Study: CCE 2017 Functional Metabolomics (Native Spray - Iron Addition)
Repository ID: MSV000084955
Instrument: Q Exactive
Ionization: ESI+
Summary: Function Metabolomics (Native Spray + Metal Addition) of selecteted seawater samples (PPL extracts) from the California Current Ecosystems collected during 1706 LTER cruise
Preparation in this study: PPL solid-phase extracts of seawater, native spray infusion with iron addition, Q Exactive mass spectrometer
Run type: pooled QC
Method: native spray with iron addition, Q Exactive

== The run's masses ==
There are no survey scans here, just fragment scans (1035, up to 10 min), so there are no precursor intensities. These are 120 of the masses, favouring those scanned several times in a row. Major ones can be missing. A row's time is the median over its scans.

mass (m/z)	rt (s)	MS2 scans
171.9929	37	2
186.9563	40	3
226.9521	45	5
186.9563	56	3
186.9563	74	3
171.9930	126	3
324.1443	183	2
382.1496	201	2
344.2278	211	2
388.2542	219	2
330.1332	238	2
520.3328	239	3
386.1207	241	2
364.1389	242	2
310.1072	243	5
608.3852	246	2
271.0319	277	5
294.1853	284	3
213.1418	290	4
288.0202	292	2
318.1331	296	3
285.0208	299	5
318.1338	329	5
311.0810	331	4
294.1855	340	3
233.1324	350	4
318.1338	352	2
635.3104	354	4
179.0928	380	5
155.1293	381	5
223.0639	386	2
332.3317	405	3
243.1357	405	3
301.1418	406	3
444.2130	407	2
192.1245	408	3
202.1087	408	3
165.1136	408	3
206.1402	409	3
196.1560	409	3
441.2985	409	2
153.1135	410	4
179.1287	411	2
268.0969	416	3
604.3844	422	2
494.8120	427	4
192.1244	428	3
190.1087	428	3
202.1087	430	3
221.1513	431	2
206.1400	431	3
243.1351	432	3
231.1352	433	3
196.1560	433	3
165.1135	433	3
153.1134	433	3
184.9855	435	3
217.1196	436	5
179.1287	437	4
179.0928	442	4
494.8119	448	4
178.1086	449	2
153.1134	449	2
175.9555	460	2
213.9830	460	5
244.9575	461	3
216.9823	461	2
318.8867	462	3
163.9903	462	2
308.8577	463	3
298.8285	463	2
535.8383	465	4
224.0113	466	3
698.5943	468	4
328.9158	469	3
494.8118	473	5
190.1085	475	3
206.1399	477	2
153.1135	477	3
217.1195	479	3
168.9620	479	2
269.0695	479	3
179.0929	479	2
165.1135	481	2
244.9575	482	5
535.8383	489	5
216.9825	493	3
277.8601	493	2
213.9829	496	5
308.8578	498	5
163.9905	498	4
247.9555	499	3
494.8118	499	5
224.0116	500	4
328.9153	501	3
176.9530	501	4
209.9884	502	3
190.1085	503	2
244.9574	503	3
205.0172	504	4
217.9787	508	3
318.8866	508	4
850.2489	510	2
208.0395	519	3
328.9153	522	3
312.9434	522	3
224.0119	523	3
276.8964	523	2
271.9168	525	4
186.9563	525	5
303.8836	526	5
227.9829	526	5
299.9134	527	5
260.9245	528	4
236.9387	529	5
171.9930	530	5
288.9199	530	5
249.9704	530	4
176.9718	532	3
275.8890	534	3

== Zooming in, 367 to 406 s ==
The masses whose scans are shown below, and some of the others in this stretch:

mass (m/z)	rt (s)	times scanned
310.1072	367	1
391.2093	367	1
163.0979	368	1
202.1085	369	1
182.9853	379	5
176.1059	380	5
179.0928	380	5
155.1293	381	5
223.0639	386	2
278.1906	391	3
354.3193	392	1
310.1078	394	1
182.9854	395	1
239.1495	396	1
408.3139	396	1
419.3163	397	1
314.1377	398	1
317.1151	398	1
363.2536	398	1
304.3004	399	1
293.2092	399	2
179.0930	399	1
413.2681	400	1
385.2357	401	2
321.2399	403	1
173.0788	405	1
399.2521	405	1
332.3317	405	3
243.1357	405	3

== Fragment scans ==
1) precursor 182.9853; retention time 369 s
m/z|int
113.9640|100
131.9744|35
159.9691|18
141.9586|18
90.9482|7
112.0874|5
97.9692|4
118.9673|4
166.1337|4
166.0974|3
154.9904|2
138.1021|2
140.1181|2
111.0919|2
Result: Likely inorganic or metal-containing ion. This scan alone may not settle the call. Confidence 0.78.

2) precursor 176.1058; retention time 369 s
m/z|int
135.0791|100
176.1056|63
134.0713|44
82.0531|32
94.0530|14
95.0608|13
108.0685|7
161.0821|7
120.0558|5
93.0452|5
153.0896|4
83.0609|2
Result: By mass alone: 161.0821 C8H9N4+, 134.0713 C7H8N3+, 120.0558 C6H6N3+.

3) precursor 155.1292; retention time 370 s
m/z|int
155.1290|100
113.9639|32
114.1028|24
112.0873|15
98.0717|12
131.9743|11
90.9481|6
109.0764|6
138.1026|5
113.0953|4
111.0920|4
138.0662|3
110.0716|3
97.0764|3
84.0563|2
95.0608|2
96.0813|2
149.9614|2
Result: Composition C7H15N4+; not identified further. This scan alone may not settle the call. Confidence 0.98.
Peak assignments: 84.0563 C3H6N3+ loss of C4H9N | 95.0608 C5H7N2+ loss of C2H8N2 | 96.0813 C6H10N+ loss of CH5N3 | 97.0764 C5H9N2+ loss of C2H6N2 | 98.0717 C4H8N3+ loss of C3H7N | 109.0764 C6H9N2+ loss of CH6N2 | 110.0716 C5H8N3+ loss of C2H7N | 111.0920 C6H11N2+ loss of CH4N2 | 112.0873 C5H10N3+ loss of C2H5N | 114.1028 C5H12N3+ loss of C2H3N | 138.1026 C7H12N3+ loss of NH3 | 155.1290 C7H15N4+ precursor

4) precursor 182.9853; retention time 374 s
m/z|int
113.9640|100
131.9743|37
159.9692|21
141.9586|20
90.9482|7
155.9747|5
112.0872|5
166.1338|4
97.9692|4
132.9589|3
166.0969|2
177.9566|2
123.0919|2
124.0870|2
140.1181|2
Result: Likely inorganic or metal-containing ion. Confidence 0.80.

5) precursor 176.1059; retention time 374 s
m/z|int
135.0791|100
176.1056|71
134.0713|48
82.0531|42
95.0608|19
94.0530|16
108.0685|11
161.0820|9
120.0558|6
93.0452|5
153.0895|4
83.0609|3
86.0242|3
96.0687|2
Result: By mass alone: 161.0820 C8H9N4+, 134.0713 C7H8N3+, 120.0558 C6H6N3+.

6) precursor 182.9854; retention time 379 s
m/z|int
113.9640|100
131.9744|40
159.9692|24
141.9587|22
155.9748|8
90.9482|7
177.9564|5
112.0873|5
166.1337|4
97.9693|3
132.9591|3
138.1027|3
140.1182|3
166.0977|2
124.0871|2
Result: Likely inorganic or metal-containing ion. Confidence 0.80.

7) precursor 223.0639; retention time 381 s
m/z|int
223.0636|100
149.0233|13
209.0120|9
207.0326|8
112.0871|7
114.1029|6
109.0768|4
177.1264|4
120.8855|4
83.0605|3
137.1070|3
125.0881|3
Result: Mass differences fit H3PO4 to 125.0881. By mass alone: 83.0605 C4H7N2+.

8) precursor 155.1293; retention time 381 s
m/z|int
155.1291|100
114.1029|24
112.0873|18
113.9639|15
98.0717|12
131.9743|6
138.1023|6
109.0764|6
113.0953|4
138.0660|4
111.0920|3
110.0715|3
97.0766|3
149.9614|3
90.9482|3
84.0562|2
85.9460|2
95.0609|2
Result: Composition C7H15N4+; not identified further. This scan alone may not settle the call. Confidence 0.98.
Peak assignments: 84.0562 C3H6N3+ loss of C4H9N | 95.0609 C5H7N2+ loss of C2H8N2 | 97.0766 C5H9N2+ loss of C2H6N2 | 98.0717 C4H8N3+ loss of C3H7N | 109.0764 C6H9N2+ loss of CH6N2 | 110.0715 C5H8N3+ loss of C2H7N | 111.0920 C6H11N2+ loss of CH4N2 | 112.0873 C5H10N3+ loss of C2H5N | 114.1029 C5H12N3+ loss of C2H3N | 138.1023 C7H12N3+ loss of NH3 | 155.1291 C7H15N4+ precursor

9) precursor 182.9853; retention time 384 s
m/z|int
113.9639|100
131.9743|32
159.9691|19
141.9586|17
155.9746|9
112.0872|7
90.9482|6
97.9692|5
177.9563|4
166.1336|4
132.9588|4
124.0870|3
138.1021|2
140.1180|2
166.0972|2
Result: Likely inorganic or metal-containing ion. Confidence 0.80.

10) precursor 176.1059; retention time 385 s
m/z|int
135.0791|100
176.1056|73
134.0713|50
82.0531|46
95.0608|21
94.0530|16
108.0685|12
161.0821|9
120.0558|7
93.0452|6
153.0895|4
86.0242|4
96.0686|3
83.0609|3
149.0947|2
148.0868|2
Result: By mass alone: 161.0821 C8H9N4+, 134.0713 C7H8N3+, 120.0558 C6H6N3+.

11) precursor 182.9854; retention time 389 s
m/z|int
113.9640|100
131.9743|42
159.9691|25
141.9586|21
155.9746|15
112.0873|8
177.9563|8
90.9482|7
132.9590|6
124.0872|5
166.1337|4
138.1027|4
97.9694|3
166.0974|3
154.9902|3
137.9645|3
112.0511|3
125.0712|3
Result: Likely inorganic or metal-containing ion. This scan alone may not settle the call. Confidence 0.78.

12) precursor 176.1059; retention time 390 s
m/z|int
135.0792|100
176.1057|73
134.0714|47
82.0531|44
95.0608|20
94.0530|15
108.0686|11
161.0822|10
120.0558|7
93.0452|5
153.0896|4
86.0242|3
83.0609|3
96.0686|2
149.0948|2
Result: By mass alone: 161.0822 C8H9N4+, 134.0714 C7H8N3+, 120.0558 C6H6N3+.

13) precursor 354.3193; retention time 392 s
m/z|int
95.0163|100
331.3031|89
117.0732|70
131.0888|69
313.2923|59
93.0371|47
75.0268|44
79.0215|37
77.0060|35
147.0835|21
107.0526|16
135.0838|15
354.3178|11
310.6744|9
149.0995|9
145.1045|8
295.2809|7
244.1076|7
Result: No confident match or formula.

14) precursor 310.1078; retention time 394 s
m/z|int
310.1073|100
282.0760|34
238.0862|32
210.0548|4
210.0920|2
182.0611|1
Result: Tentative composition C18H16NO4+. Confidence 0.58.
Peak assignments: 210.0548 C13H8NO2+ loss of C5H8O2 | 210.0920 C14H12NO+ loss of C4H4O3 | 238.0862 C15H12NO2+ loss of C3H4O2 | 282.0760 C16H12NO4+ loss of C2H4 | 310.1073 C18H16NO4+ precursor

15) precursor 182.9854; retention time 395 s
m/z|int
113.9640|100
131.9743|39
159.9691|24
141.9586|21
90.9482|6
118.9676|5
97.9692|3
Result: Likely inorganic or metal-containing ion. Confidence 0.80.

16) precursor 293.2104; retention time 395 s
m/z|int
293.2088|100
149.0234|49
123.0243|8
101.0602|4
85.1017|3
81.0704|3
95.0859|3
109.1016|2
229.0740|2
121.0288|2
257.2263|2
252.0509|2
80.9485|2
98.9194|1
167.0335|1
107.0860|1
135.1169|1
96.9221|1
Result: Ranked ion formulas (unconfirmed): C18H29O3+ 0.78. Assuming C18H29O3+: assigned ions: 109.1016 C8H13+, 101.0602 C5H9O2+, 95.0859 C7H11+, 85.1017 C6H13+, 81.0704 C6H9+.

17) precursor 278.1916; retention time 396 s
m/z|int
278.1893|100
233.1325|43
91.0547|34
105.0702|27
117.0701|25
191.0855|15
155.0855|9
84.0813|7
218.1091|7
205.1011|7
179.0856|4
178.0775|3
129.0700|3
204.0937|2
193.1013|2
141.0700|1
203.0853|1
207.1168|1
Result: Composition C20H24N+; not identified further. Confidence 1.00. Class: Dibenzocycloheptenes.
Peak assignments: 84.0813 C5H10N+ loss of C15H14 | 91.0547 C7H7+ loss of C13H17N | 105.0702 C8H9+ loss of C12H15N | 117.0701 C9H9+ loss of C11H15N | 129.0700 C10H9+ loss of C10H15N | 155.0855 C12H11+ loss of C8H13N | 179.0856 C14H11+ loss of C6H13N | 191.0855 C15H11+ loss of C5H13N | 193.1013 C15H13+ loss of C5H11N | 205.1011 C16H13+ loss of C4H11N | 218.1091 C17H14+• | 233.1325 C18H17+ loss of C2H7N | 278.1893 C20H24N+ precursor

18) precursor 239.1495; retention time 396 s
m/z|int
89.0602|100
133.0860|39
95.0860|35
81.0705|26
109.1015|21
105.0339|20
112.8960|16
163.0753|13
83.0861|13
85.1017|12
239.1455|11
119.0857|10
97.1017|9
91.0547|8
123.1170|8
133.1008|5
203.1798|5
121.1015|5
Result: Ranked ion formulas (unconfirmed): C10H23O6+ 0.54. The first would be C10H22O6 as [M+H]+. Assuming C10H23O6+: peaks explained: 133.0860 C6H13O3+, 123.1170 C9H15+, 121.1015 C9H13+, 119.0857 C9H11+, 109.1015 C8H13+, 105.0339 C7H5O+, 97.1017 C7H13+, 95.0860 C7H11+, 91.0547 C7H7+, 89.0602 C4H9O2+, 85.1017 C6H13+, 83.0861 C6H11+, 81.0705 C6H9+.

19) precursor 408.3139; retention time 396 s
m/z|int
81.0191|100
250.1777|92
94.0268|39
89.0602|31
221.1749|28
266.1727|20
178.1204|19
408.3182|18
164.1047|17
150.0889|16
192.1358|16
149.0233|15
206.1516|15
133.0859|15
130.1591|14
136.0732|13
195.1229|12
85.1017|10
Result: By mass alone: 149.0233 C8H5O3+, 133.0859 C6H13O3+, 130.1591 C8H20N+, 89.0602 C4H9O2+, 85.1017 C6H13+. Commonly read as 149.0233 (phthalate), 89.0602 (polyethylene glycol unit), though other structures fit.

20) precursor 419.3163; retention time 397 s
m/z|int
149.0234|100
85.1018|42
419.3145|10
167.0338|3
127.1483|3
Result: Tentatively Diisononyl phthalate, CC(C)CCCCCCOC(=O)c1ccccc1C(=O)OCCCCCCC(C)C or a related isomer (C26H42O4, [M+H]+). Confidence 0.52. Class: Benzene and substituted derivatives.
Peak assignments: 85.1018 C6H13+ | 149.0234 C8H5O3+ | 419.3145 C26H43O4+ precursor

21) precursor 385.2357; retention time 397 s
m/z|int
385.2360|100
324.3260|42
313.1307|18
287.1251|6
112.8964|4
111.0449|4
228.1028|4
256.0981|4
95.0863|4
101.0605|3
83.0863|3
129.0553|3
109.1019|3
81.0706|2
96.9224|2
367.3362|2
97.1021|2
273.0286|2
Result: Tentative composition C22H34NaO4+. This scan alone may not settle the call.

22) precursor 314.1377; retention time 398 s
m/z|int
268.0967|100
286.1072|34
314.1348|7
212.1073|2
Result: Coumarin 314, CCOC(=O)c1cc2cc3c4c(c2oc1=O)CCCN4CCC3; C18H19NO4, [M+H]+. No standard was run. Confidence 0.90. Class: Coumarins and derivatives.
Structure candidates for C18H19NO4 [M+H]+, most likely first: Coumarin 314, CCOC(=O)c1cc2cc3c4c(c2oc1=O)CCCN4CCC3, p=90% | none of these, p=10%
Peak assignments: 268.0967 C16H14NO3+ loss of C2H6O | 286.1072 C16H16NO4+ loss of C2H4

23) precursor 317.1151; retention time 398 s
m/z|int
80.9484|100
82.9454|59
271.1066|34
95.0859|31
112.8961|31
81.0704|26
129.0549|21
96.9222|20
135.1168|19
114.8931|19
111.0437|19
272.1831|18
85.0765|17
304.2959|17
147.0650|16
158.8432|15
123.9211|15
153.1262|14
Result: By mass alone: 135.1168 C10H15+, 129.0549 C6H9O3+, 95.0859 C7H11+, 85.0765 C4H9N2+, 81.0704 C6H9+.

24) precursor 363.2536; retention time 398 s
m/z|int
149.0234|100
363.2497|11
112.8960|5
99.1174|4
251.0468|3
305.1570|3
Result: Ion C22H35O4+, likely [M+H]+ of C22H34O4; structure open. Confidence 0.76. Class: Benzene and substituted derivatives.
Structure candidates for C22H34O4 [M+H]+, most likely first: Diheptyl phthalate, CCCCCCCOC(=O)c1ccccc1C(=O)OCCCCCCC, p=16% | Diisoheptyl phthalate, CC(C)CCCCOC(=O)c1ccccc1C(=O)OCCCCC(C)C, p=7% | none of these, p=77%
Peak assignments: 149.0234 C8H5O3+ | 363.2497 C22H35O4+ precursor

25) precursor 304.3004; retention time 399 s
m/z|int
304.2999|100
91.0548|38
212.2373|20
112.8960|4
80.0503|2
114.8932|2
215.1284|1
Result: Benzododecinium, CCCCCCCCCCCC[N+](C)(C)Cc1ccccc1 or a close isomer (C21H38N, [M]+). Confidence 0.96. Class: Benzene and substituted derivatives.
Peak assignments: 80.0503 C5H6N+ | 91.0548 C7H7+ | 212.2373 C14H30N+ loss of C7H8 | 304.2999 C21H38N+ precursor

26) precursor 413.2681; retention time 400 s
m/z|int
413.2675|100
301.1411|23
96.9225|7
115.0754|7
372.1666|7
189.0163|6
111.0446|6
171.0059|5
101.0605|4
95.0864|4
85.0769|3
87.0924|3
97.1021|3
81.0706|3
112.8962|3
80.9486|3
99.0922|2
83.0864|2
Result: By mass alone: 115.0754 C6H11O2+, 111.0446 C6H7O2+, 99.0922 C5H11N2+.

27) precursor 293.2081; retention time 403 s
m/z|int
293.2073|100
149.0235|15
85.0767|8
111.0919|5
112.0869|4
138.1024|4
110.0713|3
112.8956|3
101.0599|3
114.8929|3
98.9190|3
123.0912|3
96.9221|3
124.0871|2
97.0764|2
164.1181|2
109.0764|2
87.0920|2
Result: By mass alone: 164.1181 C9H14N3+, 138.1024 C7H12N3+, 124.0871 C6H10N3+, 112.0869 C5H10N3+, 110.0713 C5H8N3+, 101.0599 C5H9O2+, 87.0920 C4H11N2+. Commonly read as 110.0713 (histidine immonium), though other structures fit.

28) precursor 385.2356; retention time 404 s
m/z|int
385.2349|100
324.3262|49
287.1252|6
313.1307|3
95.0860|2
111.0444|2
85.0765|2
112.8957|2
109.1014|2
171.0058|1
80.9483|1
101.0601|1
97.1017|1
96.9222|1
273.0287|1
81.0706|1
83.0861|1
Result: Appears at about the same time as scan 24, and the two masses fit one molecule, C22H34O4, as [M+H]+ there and [M+Na]+ here. So this ion is probably C22H34NaO4+.

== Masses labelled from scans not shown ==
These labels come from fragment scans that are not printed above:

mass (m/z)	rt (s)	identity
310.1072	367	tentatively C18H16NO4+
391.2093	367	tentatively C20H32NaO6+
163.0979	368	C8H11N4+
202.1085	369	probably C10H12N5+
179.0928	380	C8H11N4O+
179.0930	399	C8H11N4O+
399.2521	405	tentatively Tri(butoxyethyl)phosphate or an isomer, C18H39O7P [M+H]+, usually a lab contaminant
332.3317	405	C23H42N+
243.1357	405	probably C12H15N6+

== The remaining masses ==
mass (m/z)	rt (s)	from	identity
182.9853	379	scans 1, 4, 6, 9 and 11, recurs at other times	probably an inorganic or metal-containing ion (perhaps background, or a peak's tail)
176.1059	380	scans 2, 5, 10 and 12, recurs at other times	unlabelled (perhaps background, or a peak's tail)
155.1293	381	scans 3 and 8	probably C7H15N4+
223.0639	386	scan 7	unlabelled
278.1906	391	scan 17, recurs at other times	C20H24N+ (perhaps background, or a peak's tail)
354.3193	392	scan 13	unlabelled
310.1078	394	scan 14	tentatively C18H16NO4+
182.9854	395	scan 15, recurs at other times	probably an inorganic or metal-containing ion (perhaps background, or a peak's tail)
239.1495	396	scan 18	unlabelled
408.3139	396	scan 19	unlabelled
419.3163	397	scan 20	tentatively Diisononyl phthalate or an isomer, C26H42O4 [M+H]+, usually a lab contaminant
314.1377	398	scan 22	Coumarin 314, C18H19NO4 [M+H]+, usually a lab contaminant
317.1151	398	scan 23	unlabelled
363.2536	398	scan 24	probably C22H34O4 [M+H]+
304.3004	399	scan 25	Benzododecinium or an isomer, C21H38N [M]+, usually a lab contaminant
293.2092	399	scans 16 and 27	unlabelled
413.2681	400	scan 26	unlabelled
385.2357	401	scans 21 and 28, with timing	probably [M+Na]+ of the molecule that gives 363.2536 (C22H34O4)
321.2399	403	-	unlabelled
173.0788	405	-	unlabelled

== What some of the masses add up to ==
- At 398 s, 2 masses probably come from one molecule, C22H34O4: 363.2536 [M+H]+ and 385.2357 [M+Na]+.